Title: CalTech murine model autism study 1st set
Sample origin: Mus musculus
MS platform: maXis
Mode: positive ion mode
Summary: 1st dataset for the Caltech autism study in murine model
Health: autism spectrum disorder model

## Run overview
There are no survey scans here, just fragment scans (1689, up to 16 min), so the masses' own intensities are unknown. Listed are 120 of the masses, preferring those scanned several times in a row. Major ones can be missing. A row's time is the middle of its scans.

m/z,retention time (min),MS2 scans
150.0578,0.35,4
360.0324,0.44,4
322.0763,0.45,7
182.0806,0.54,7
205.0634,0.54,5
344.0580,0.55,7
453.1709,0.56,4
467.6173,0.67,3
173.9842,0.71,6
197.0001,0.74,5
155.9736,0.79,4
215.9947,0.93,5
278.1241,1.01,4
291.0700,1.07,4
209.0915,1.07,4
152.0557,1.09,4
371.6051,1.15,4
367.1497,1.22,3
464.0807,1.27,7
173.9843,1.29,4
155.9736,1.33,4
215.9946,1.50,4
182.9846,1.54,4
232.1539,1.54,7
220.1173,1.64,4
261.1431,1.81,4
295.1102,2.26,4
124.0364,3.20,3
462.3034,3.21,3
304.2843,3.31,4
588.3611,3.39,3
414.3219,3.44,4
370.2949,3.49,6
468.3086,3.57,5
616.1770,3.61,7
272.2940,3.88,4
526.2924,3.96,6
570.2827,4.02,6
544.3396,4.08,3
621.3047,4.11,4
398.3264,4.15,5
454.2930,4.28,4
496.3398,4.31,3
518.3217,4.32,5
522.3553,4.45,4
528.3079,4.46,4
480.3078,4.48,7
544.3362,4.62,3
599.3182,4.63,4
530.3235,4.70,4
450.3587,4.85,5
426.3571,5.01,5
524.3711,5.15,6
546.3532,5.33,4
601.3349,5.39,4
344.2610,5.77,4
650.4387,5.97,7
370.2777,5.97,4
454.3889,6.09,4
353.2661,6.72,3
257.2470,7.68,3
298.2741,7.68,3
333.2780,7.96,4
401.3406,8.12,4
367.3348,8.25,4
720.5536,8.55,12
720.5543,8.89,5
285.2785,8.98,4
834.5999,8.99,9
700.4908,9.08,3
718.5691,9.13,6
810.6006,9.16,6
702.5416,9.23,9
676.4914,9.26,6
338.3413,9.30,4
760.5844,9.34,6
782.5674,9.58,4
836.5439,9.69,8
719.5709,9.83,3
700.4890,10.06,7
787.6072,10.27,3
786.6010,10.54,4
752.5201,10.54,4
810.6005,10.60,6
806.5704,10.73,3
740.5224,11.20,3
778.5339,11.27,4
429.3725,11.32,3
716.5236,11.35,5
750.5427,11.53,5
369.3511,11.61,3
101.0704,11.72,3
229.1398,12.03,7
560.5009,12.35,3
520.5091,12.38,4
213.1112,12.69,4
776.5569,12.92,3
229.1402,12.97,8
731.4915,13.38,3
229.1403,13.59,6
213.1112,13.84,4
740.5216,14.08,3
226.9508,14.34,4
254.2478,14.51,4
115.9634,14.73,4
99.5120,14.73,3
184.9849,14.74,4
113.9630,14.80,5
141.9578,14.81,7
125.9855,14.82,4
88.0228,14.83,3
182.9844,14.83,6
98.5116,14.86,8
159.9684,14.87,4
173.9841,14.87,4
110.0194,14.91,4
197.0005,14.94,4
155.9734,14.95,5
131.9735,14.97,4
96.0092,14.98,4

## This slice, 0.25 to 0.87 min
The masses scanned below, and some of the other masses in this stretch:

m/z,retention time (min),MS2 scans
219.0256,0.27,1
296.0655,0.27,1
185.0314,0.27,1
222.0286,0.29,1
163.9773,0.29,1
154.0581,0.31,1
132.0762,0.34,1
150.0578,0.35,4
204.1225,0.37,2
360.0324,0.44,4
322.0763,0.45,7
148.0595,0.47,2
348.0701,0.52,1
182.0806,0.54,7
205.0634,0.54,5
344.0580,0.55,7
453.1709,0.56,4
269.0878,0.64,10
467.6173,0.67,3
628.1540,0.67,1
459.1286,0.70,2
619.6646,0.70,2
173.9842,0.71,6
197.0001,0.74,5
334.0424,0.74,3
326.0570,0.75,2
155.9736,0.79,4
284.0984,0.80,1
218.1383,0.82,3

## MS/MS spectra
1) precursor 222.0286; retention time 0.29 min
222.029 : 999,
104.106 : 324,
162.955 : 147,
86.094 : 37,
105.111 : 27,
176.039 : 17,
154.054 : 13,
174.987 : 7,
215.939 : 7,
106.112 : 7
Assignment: Ion formula C5H14KNO4P+; adduct and structure open. This ion alone may not settle the call.

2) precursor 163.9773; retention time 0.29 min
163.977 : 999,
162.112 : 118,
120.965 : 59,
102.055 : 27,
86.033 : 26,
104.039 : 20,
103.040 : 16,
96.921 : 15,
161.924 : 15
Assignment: No annotation.

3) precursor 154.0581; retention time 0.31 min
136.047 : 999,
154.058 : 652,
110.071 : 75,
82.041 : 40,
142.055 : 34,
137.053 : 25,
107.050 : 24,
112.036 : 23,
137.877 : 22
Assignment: Best ion formula, uncertain: C4H9N3NaO2+. A better scan would help confirm this.

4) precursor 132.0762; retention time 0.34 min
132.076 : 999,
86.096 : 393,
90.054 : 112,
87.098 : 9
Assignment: Ion formula C4H10N3O2+; adduct and structure open.

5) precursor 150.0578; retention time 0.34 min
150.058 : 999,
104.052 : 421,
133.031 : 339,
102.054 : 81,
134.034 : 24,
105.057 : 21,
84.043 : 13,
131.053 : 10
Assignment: Best structure, with high confidence: Methionine, CSCCC(N)C(=O)O (C5H11NO2S, [M+H]+). (p = 0.91). Class: Carboxylic acids and derivatives.
Peak formulas, by exact mass:
- 150.058: C5H12NO2S+ precursor
- 133.031: C5H9O2S+ loss of NH3
- 104.052: C4H10NS+ loss of CH2O2
- 102.054: C4H8NO2+ loss of CH4S
Structure candidates for C5H11NO2S [M+H]+, most likely first:
- Methionine, CSCCC(N)C(=O)O, p=91%
- other, p=9%

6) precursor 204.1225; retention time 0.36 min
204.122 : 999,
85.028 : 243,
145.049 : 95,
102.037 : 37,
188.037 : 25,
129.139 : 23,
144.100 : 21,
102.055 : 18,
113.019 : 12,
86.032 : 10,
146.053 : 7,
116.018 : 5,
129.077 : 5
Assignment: Ion formula C9H18NO4+; adduct and structure open. (p = 1.00).
Peak formulas, by exact mass:
- 204.122: C9H18NO4+ precursor
- 145.049: C6H9O4+ loss of C3H9N
- 102.055: C4H8NO2+
- 85.028: C4H5O2+

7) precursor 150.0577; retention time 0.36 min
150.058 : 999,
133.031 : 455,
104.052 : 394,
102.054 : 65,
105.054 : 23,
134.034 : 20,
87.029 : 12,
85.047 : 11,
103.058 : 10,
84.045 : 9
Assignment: Best structure, with high confidence: Methionine, CSCCC(N)C(=O)O (C5H11NO2S, [M+H]+). (p = 0.91). Class: Carboxylic acids and derivatives.
Peak formulas, by exact mass:
- 150.058: C5H12NO2S+ precursor
- 133.031: C5H9O2S+ loss of NH3
- 104.052: C4H10NS+ loss of CH2O2
- 102.054: C4H8NO2+ loss of CH4S
Structure candidates for C5H11NO2S [M+H]+, most likely first:
- Methionine, CSCCC(N)C(=O)O, p=91%
- other, p=9%

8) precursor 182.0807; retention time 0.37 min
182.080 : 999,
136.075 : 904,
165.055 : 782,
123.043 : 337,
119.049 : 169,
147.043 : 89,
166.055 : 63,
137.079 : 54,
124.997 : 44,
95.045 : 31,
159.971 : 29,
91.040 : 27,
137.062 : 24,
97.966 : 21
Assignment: [M+H]+, C9H11NO3, NC(Cc1ccc(O)cc1)C(=O)O, Tyrosine [level 2]. (Organic acids and derivatives > Carboxylic acids and derivatives).
Peak formulas, by exact mass:
- 182.080: C9H12NO3+ precursor
- 165.055: C9H9O3+ loss of NH3
- 147.043: C9H7O2+ loss of H2O + NH3
- 136.075: C8H10NO+ loss of CH2O2
- 123.043: C7H7O2+ loss of C2H5NO
- 119.049: C8H7O+ loss of CH5NO2

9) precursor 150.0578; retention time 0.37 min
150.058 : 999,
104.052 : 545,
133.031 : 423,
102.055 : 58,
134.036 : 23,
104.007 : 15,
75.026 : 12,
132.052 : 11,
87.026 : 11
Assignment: Best structure, with high confidence: Methionine, CSCCC(N)C(=O)O (C5H11NO2S, [M+H]+). (p = 0.91). Class: Carboxylic acids and derivatives.
Peak formulas, by exact mass:
- 150.058: C5H12NO2S+ precursor
- 133.031: C5H9O2S+ loss of NH3
- 104.052: C4H10NS+ loss of CH2O2
- 102.055: C4H8NO2+ loss of CH4S
Structure candidates for C5H11NO2S [M+H]+, most likely first:
- Methionine, CSCCC(N)C(=O)O, p=91%
- other, p=9%

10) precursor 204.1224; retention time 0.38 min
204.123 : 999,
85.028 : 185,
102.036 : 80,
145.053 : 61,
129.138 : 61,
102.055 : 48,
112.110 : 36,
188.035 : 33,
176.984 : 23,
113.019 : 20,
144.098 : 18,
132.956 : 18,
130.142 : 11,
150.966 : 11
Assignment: Ion formula C9H18NO4+; adduct and structure open. A better scan would help confirm this.

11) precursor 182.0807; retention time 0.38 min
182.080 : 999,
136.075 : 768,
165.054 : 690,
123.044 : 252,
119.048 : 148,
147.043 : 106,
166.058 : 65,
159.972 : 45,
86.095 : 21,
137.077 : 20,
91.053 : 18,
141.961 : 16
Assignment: [M+H]+ of Tyrosine (C9H11NO3); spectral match. NC(Cc1ccc(O)cc1)C(=O)O A positional isomer or stereoisomer could give the same spectrum. Belongs to Carboxylic acids and derivatives.
Peak formulas, by exact mass:
- 182.080: C9H12NO3+ precursor
- 165.054: C9H9O3+ loss of NH3
- 147.043: C9H7O2+ loss of H2O + NH3
- 136.075: C8H10NO+ loss of CH2O2
- 123.044: C7H7O2+ loss of C2H5NO
- 119.048: C8H7O+ loss of CH5NO2
- 91.053: C7H7+ loss of C2H5NO3

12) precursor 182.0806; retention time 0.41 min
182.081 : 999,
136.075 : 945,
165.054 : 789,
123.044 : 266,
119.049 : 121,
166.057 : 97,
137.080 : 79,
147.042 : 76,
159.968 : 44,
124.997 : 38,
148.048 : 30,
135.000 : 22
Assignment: Level 2: Tyrosine | C9H11NO3 | [M+H]+ | NC(Cc1ccc(O)cc1)C(=O)O. Compound class: Organic acids and derivatives / Carboxylic acids and derivatives.
Peak formulas, by exact mass:
- 182.081: C9H12NO3+ precursor
- 165.054: C9H9O3+ loss of NH3
- 136.075: C8H10NO+ loss of CH2O2
- 123.044: C7H7O2+ loss of C2H5NO
- 119.049: C8H7O+ loss of CH5NO2

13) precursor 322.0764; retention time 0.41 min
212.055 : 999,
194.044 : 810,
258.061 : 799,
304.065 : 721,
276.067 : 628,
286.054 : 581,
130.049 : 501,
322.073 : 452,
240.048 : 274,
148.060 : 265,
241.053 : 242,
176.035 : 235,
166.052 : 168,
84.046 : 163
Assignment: C11H16NO10+; most likely C11H15NO10 as [M+H]+. No structure assigned. (p = 0.93). Class: Carboxylic acids and derivatives.
Peak formulas, by exact mass:
- 322.073: C11H16NO10+ precursor
- 304.065: C11H14NO9+ loss of H2O
- 286.054: C11H12NO8+ loss of 2 H2O
- 258.061: C10H12NO7+ loss of CH2O2 + H2O
- 212.055: C9H10NO5+
- 194.044: C9H8NO4+
- 148.060: C5H10NO4+
- 130.049: C5H8NO3+
Structure candidates for C11H15NO10 [M+H]+, most likely first:
- O=C(O)CCC(NC(=O)CC(O)(CC(=O)O)C(=O)O)C(=O)O, p=37%
- O=C(O)CCC(NC(=O)C(O)(CC(=O)O)CC(=O)O)C(=O)O, p=11%
- NC(CCC(=O)O)C(=O)OC(CC(=O)O)(CC(=O)O)C(=O)O, p=6%
- other, p=46%

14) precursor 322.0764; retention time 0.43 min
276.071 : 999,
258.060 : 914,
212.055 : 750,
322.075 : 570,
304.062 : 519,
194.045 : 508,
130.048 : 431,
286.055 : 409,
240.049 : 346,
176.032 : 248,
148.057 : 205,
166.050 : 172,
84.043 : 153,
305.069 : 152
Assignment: C11H16NO10+; most likely C11H15NO10 as [M+H]+. No structure assigned. (p = 0.95). Class: Carboxylic acids and derivatives.
Peak formulas, by exact mass:
- 322.075: C11H16NO10+ precursor
- 286.055: C11H12NO8+ loss of 2 H2O
- 276.071: C10H14NO8+ loss of CH2O2
- 258.060: C10H12NO7+ loss of CH2O2 + H2O
- 240.049: C10H10NO6+
- 212.055: C9H10NO5+
- 194.045: C9H8NO4+
- 84.043: C4H6NO+
Structure candidates for C11H15NO10 [M+H]+, most likely first:
- O=C(O)CCC(NC(=O)CC(O)(CC(=O)O)C(=O)O)C(=O)O, p=37%
- O=C(O)CCC(NC(=O)C(O)(CC(=O)O)CC(=O)O)C(=O)O, p=11%
- NC(CCC(=O)O)C(=O)OC(CC(=O)O)(CC(=O)O)C(=O)O, p=6%
- other, p=46%

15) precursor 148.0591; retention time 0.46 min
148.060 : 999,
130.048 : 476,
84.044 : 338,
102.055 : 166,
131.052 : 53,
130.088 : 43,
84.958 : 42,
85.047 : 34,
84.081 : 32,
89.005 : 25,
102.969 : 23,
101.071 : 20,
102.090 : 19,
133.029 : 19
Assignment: Neutral losses: H2O to 130.048, CH2O2 to 102.055, CH2O2 + H2O to 84.044. Fragments with one fitting formula: 102.055 C4H8NO2+, 84.044 C4H6NO+. Often a marker: 84.044 (glutamate or glutamine fragment); isomers are possible.

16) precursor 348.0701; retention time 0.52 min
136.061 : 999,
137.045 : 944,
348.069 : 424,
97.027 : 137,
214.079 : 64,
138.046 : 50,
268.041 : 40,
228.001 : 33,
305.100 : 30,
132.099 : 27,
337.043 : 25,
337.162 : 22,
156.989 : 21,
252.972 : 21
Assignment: [M+H]+ of C10H14N5O7P: adenosine 5'-monophosphate, Nc1ncnc2c1ncn2C1OC(COP(=O)(O)O)C(O)C1O, or an isomer much like it. (p = 0.96).
Peak formulas, by exact mass:
- 348.069: C10H15N5O7P+ precursor
- 137.045: C5H5N4O+
- 97.027: C5H5O2+
Structure candidates for C10H14N5O7P [M+H]+, most likely first:
- adenosine 5'-monophosphate, Nc1ncnc2c1ncn2C1OC(COP(=O)(O)O)C(O)C1O, p=48%
- 3'-AMP, Nc1ncnc2c1ncn2C1OC(CO)C(OP(=O)(O)O)C1O, p=11%
- 2'-Adenylic acid, Nc1ncnc2c1ncn2C1OC(CO)C(O)C1OP(=O)(O)O, p=8%
- 7-(5-O-phosphono-ribofuranosyl)-7H-purin-2-amine, N=c1nc2ncn(C3OC(COP(=O)(O)O)C(O)C3O)c2c[nH]1, p=7%
- 9-(5-O-phosphono-ribofuranosyl)-9H-purin-2-amine, Nc1ncc2ncn(C3OC(COP(=O)(O)O)C(O)C3O)c2n1, p=4%
- other, p=22%

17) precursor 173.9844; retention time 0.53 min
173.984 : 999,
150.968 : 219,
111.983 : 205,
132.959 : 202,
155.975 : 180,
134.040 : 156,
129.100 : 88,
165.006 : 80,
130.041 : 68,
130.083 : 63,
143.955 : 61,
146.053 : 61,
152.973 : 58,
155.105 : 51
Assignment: Best ion formula, uncertain: C5H4NO4S+. A better scan would help confirm this.

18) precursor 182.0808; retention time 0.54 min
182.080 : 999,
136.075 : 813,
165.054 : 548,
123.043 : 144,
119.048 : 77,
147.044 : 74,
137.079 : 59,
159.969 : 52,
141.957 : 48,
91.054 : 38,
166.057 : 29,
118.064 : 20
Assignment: Level 2: Tyrosine | C9H11NO3 | [M+H]+ | c1cc(O)ccc1CC(N)C(=O)O. Belongs to Organic acids and derivatives / Carboxylic acids and derivatives.
Peak formulas, by exact mass:
- 182.080: C9H12NO3+ precursor
- 165.054: C9H9O3+ loss of NH3
- 147.044: C9H7O2+ loss of H2O + NH3
- 136.075: C8H10NO+ loss of CH2O2
- 123.043: C7H7O2+ loss of C2H5NO
- 119.048: C8H7O+ loss of CH5NO2
- 91.054: C7H7+ loss of C2H5NO3

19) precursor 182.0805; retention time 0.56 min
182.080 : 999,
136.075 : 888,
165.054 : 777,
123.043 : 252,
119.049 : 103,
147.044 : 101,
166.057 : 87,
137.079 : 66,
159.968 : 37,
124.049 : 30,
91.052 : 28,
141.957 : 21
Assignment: [M+H]+ of Tyrosine (C9H11NO3); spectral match. NC(Cc1ccc(O)cc1)C(=O)O. Compound class: Organic acids and derivatives / Carboxylic acids and derivatives.
Peak formulas, by exact mass:
- 182.080: C9H12NO3+ precursor
- 165.054: C9H9O3+ loss of NH3
- 147.044: C9H7O2+ loss of H2O + NH3
- 136.075: C8H10NO+ loss of CH2O2
- 123.043: C7H7O2+ loss of C2H5NO
- 119.049: C8H7O+ loss of CH5NO2

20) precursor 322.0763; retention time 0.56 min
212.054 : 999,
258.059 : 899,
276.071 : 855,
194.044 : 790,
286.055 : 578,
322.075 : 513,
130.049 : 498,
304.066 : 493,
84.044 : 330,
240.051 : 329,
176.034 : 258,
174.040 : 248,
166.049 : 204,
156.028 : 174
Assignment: C11H16NO10+; most likely C11H15NO10 as [M+H]+. No structure assigned. (p = 0.97). Class: Carboxylic acids and derivatives.
Peak formulas, by exact mass:
- 322.075: C11H16NO10+ precursor
- 304.066: C11H14NO9+ loss of H2O
- 286.055: C11H12NO8+ loss of 2 H2O
- 276.071: C10H14NO8+ loss of CH2O2
- 240.051: C10H10NO6+
- 212.054: C9H10NO5+
- 194.044: C9H8NO4+
- 176.034: C9H6NO3+
- 166.049: C8H8NO3+
- 156.028: C6H6NO4+
- 130.049: C5H8NO3+
- 84.044: C4H6NO+
Structure candidates for C11H15NO10 [M+H]+, most likely first:
- O=C(O)CCC(NC(=O)CC(O)(CC(=O)O)C(=O)O)C(=O)O, p=37%
- O=C(O)CCC(NC(=O)C(O)(CC(=O)O)CC(=O)O)C(=O)O, p=11%
- NC(CCC(=O)O)C(=O)OC(CC(=O)O)(CC(=O)O)C(=O)O, p=6%
- other, p=46%

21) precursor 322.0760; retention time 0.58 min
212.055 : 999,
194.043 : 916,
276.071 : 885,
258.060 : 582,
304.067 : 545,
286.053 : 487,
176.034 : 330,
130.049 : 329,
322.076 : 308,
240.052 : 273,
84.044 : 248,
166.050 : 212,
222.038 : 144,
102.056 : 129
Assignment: Ion formula C11H16NO10+; adduct and structure open. (p = 1.00). Class: Carboxylic acids and derivatives.
Peak formulas, by exact mass:
- 322.076: C11H16NO10+ precursor
- 304.067: C11H14NO9+ loss of H2O
- 276.071: C10H14NO8+ loss of CH2O2
- 258.060: C10H12NO7+ loss of CH2O2 + H2O
- 212.055: C9H10NO5+
- 194.043: C9H8NO4+
- 176.034: C9H6NO3+
- 166.050: C8H8NO3+
- 130.049: C5H8NO3+
- 102.056: C4H8NO2+
- 84.044: C4H6NO+

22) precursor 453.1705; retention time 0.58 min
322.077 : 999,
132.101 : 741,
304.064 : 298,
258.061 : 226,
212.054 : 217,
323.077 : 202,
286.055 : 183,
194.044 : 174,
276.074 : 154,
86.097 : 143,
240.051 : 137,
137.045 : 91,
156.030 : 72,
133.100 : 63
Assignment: Fragments with one fitting formula: 132.101 C6H14NO2+, 86.097 C5H12N+.

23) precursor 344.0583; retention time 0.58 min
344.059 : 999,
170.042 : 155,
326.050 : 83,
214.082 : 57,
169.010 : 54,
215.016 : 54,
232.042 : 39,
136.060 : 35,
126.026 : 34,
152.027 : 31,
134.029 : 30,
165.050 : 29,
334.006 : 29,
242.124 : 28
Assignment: Best ion formula, uncertain: C11H15NNaO10+.

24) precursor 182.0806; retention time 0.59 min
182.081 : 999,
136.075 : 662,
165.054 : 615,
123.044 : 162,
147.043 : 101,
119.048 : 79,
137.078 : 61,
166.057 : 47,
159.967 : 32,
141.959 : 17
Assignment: Putatively Tyrosine (C9H11NO3, [M+H]+): C(=O)(O)C(N)Cc1ccc(O)cc1. (Organic acids and derivatives > Carboxylic acids and derivatives).
Peak formulas, by exact mass:
- 182.081: C9H12NO3+ precursor
- 165.054: C9H9O3+ loss of NH3
- 147.043: C9H7O2+ loss of H2O + NH3
- 136.075: C8H10NO+ loss of CH2O2
- 123.044: C7H7O2+ loss of C2H5NO

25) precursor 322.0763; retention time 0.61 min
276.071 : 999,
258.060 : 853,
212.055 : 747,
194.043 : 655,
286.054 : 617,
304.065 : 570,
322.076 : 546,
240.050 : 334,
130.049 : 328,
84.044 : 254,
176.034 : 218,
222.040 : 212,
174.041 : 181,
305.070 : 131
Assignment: Ion formula C11H16NO10+; adduct and structure open. (p = 1.00). Class: Carboxylic acids and derivatives.
Peak formulas, by exact mass:
- 322.076: C11H16NO10+ precursor
- 304.065: C11H14NO9+ loss of H2O
- 286.054: C11H12NO8+ loss of 2 H2O
- 276.071: C10H14NO8+ loss of CH2O2
- 258.060: C10H12NO7+ loss of CH2O2 + H2O
- 240.050: C10H10NO6+
- 222.040: C10H8NO5+
- 212.055: C9H10NO5+
- 194.043: C9H8NO4+
- 176.034: C9H6NO3+
- 130.049: C5H8NO3+
- 84.044: C4H6NO+

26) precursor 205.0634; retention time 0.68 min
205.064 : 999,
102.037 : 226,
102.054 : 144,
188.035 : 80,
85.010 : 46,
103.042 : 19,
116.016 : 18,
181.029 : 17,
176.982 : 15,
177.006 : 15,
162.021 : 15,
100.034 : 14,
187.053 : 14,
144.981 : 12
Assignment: C7H13N2O3S+; most likely C7H12N2O3S as [M+H]+. No structure assigned. (p = 0.82). Class: Carboxylic acids and derivatives.
Peak formulas, by exact mass:
- 205.064: C7H13N2O3S+ precursor
- 187.053: C7H11N2O2S+ loss of H2O
- 162.021: C5H8NO3S+ loss of C2H5N
- 116.016: C4H6NOS+ loss of C3H7NO2
- 102.054: C4H8NO2+
- 102.037: C4H8NS+
- 85.010: C4H5S+
Structure candidates for C7H12N2O3S [M+H]+, most likely first:
- 2-[(2-methyl-1,3-thiazolidine-4-carbonyl)amino]acetic acid, CC1NC(C(=O)NCC(=O)O)CS1, p=30%
- other, p=70%

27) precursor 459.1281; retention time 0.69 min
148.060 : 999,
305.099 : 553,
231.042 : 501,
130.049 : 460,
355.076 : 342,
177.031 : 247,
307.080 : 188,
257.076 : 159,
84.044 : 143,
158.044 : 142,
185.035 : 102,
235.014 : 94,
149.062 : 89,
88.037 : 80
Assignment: Likely metal adduct ion. (p = 0.52)

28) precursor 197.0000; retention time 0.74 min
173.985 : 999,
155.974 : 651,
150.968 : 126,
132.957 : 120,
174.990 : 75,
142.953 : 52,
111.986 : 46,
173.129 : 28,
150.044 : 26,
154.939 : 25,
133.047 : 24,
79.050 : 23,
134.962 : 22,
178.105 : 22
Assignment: Likely inorganic or metal-containing ion. (p = 0.80)

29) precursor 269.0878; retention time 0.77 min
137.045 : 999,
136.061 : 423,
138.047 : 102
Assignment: Best structure, with high confidence: Inosine, O=c1nc[nH]c2c1ncn2C1OC(CO)C(O)C1O (C10H12N4O5, [M+H]+). (p = 0.91). Class: Purine nucleosides.
Peak formulas, by exact mass:
- 137.045: C5H5N4O+ (piece *n1cnc2c(=O)nc[nH]c21)
Structure candidates for C10H12N4O5 [M+H]+, most likely first:
- Inosine, O=c1nc[nH]c2c1ncn2C1OC(CO)C(O)C1O, p=91%
- other, p=9%

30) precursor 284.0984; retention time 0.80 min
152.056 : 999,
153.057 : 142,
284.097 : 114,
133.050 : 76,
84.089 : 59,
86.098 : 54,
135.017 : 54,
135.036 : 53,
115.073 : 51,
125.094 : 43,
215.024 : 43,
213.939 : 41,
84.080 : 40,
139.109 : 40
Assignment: C10H14N5O5+; most likely C10H13N5O5 as [M+H]+. No structure assigned. A better scan would help confirm this. (p = 0.77).
Peak formulas, by exact mass:
- 284.097: C10H14N5O5+ precursor
- 152.056: C5H6N5O+
- 133.050: C6H5N4+
Structure candidates for C10H13N5O5 [M+H]+, most likely first:
- Guanosine, Nc1nc2c(ncn2C2OC(CO)C(O)C2O)c(=O)[nH]1, p=11%
- Crotonoside, Nc1nc(O)nc2c1ncn2C1OC(CO)C(O)C1O, p=5%
- other, p=84%

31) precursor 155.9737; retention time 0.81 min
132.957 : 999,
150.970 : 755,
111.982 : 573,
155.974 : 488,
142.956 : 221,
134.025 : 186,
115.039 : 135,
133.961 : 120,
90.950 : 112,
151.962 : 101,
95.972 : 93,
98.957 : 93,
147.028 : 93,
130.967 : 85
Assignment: Likely inorganic or metal-containing ion. (p = 0.80)

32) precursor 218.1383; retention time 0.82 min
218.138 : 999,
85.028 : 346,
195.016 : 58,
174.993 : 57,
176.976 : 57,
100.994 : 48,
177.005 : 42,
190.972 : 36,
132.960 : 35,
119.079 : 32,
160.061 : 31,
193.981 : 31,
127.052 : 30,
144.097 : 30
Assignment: Ion formula C10H20NO4+; adduct and structure open. (p = 0.99).
Peak formulas, by exact mass:
- 218.138: C10H20NO4+ precursor
- 85.028: C4H5O2+

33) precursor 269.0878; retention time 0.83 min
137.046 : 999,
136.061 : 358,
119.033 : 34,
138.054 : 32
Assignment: Best structure, with high confidence: Inosine, O=c1nc[nH]c2c1ncn2C1OC(CO)C(O)C1O (C10H12N4O5, [M+H]+). (p = 0.91). Class: Purine nucleosides.
Peak formulas, by exact mass:
- 137.046: C5H5N4O+ (piece *n1cnc2c(=O)nc[nH]c21)
- 136.061: C4H10NO4+
Structure candidates for C10H12N4O5 [M+H]+, most likely first:
- Inosine, O=c1nc[nH]c2c1ncn2C1OC(CO)C(O)C1O, p=91%
- other, p=9%

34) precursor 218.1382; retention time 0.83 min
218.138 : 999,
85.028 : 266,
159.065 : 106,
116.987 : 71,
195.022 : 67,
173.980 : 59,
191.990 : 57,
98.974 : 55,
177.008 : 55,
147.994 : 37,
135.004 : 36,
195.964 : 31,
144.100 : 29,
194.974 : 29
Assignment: Ion formula C10H20NO4+; adduct and structure open.

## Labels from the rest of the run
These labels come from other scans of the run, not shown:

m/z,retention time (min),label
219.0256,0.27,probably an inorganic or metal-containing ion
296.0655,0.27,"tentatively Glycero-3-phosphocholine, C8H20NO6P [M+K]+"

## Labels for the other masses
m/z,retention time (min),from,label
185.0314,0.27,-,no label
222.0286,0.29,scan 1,probably C5H14KNO4P+
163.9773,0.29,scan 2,no label
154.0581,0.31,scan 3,tentatively C4H9N3NaO2+
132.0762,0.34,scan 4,probably C4H10N3O2+
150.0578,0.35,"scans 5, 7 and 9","Methionine, C5H11NO2S [M+H]+"
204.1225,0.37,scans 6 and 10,C9H18NO4+
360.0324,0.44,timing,probably [M+K]+ of the molecule that gives 322.0763 (C11H15NO10)
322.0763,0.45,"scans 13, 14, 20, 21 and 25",probably C11H15NO10 [M+H]+
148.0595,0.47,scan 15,no label
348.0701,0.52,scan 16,"adenosine 5'-monophosphate or an isomer, C10H14N5O7P [M+H]+"
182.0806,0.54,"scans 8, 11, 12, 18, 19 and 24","putatively Tyrosine, C9H11NO3 [M+H]+"
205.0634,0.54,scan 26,probably C7H12N2O3S [M+H]+
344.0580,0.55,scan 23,tentatively C11H15NNaO10+
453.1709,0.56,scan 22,no label
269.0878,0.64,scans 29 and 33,"Inosine, C10H12N4O5 [M+H]+"
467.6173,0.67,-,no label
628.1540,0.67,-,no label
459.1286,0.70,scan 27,probably a metal adduct ion
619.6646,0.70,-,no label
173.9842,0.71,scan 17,tentatively C5H4NO4S+
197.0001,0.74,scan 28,probably an inorganic or metal-containing ion
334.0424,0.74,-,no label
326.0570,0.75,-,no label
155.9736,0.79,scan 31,probably an inorganic or metal-containing ion
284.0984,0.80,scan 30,probably C10H13N5O5 [M+H]+
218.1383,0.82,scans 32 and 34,C10H20NO4+

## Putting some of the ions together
- At 0.45 min, 2 masses probably come from one molecule, C11H15NO10: 322.0763 [M+H]+ and 360.0324 [M+K]+.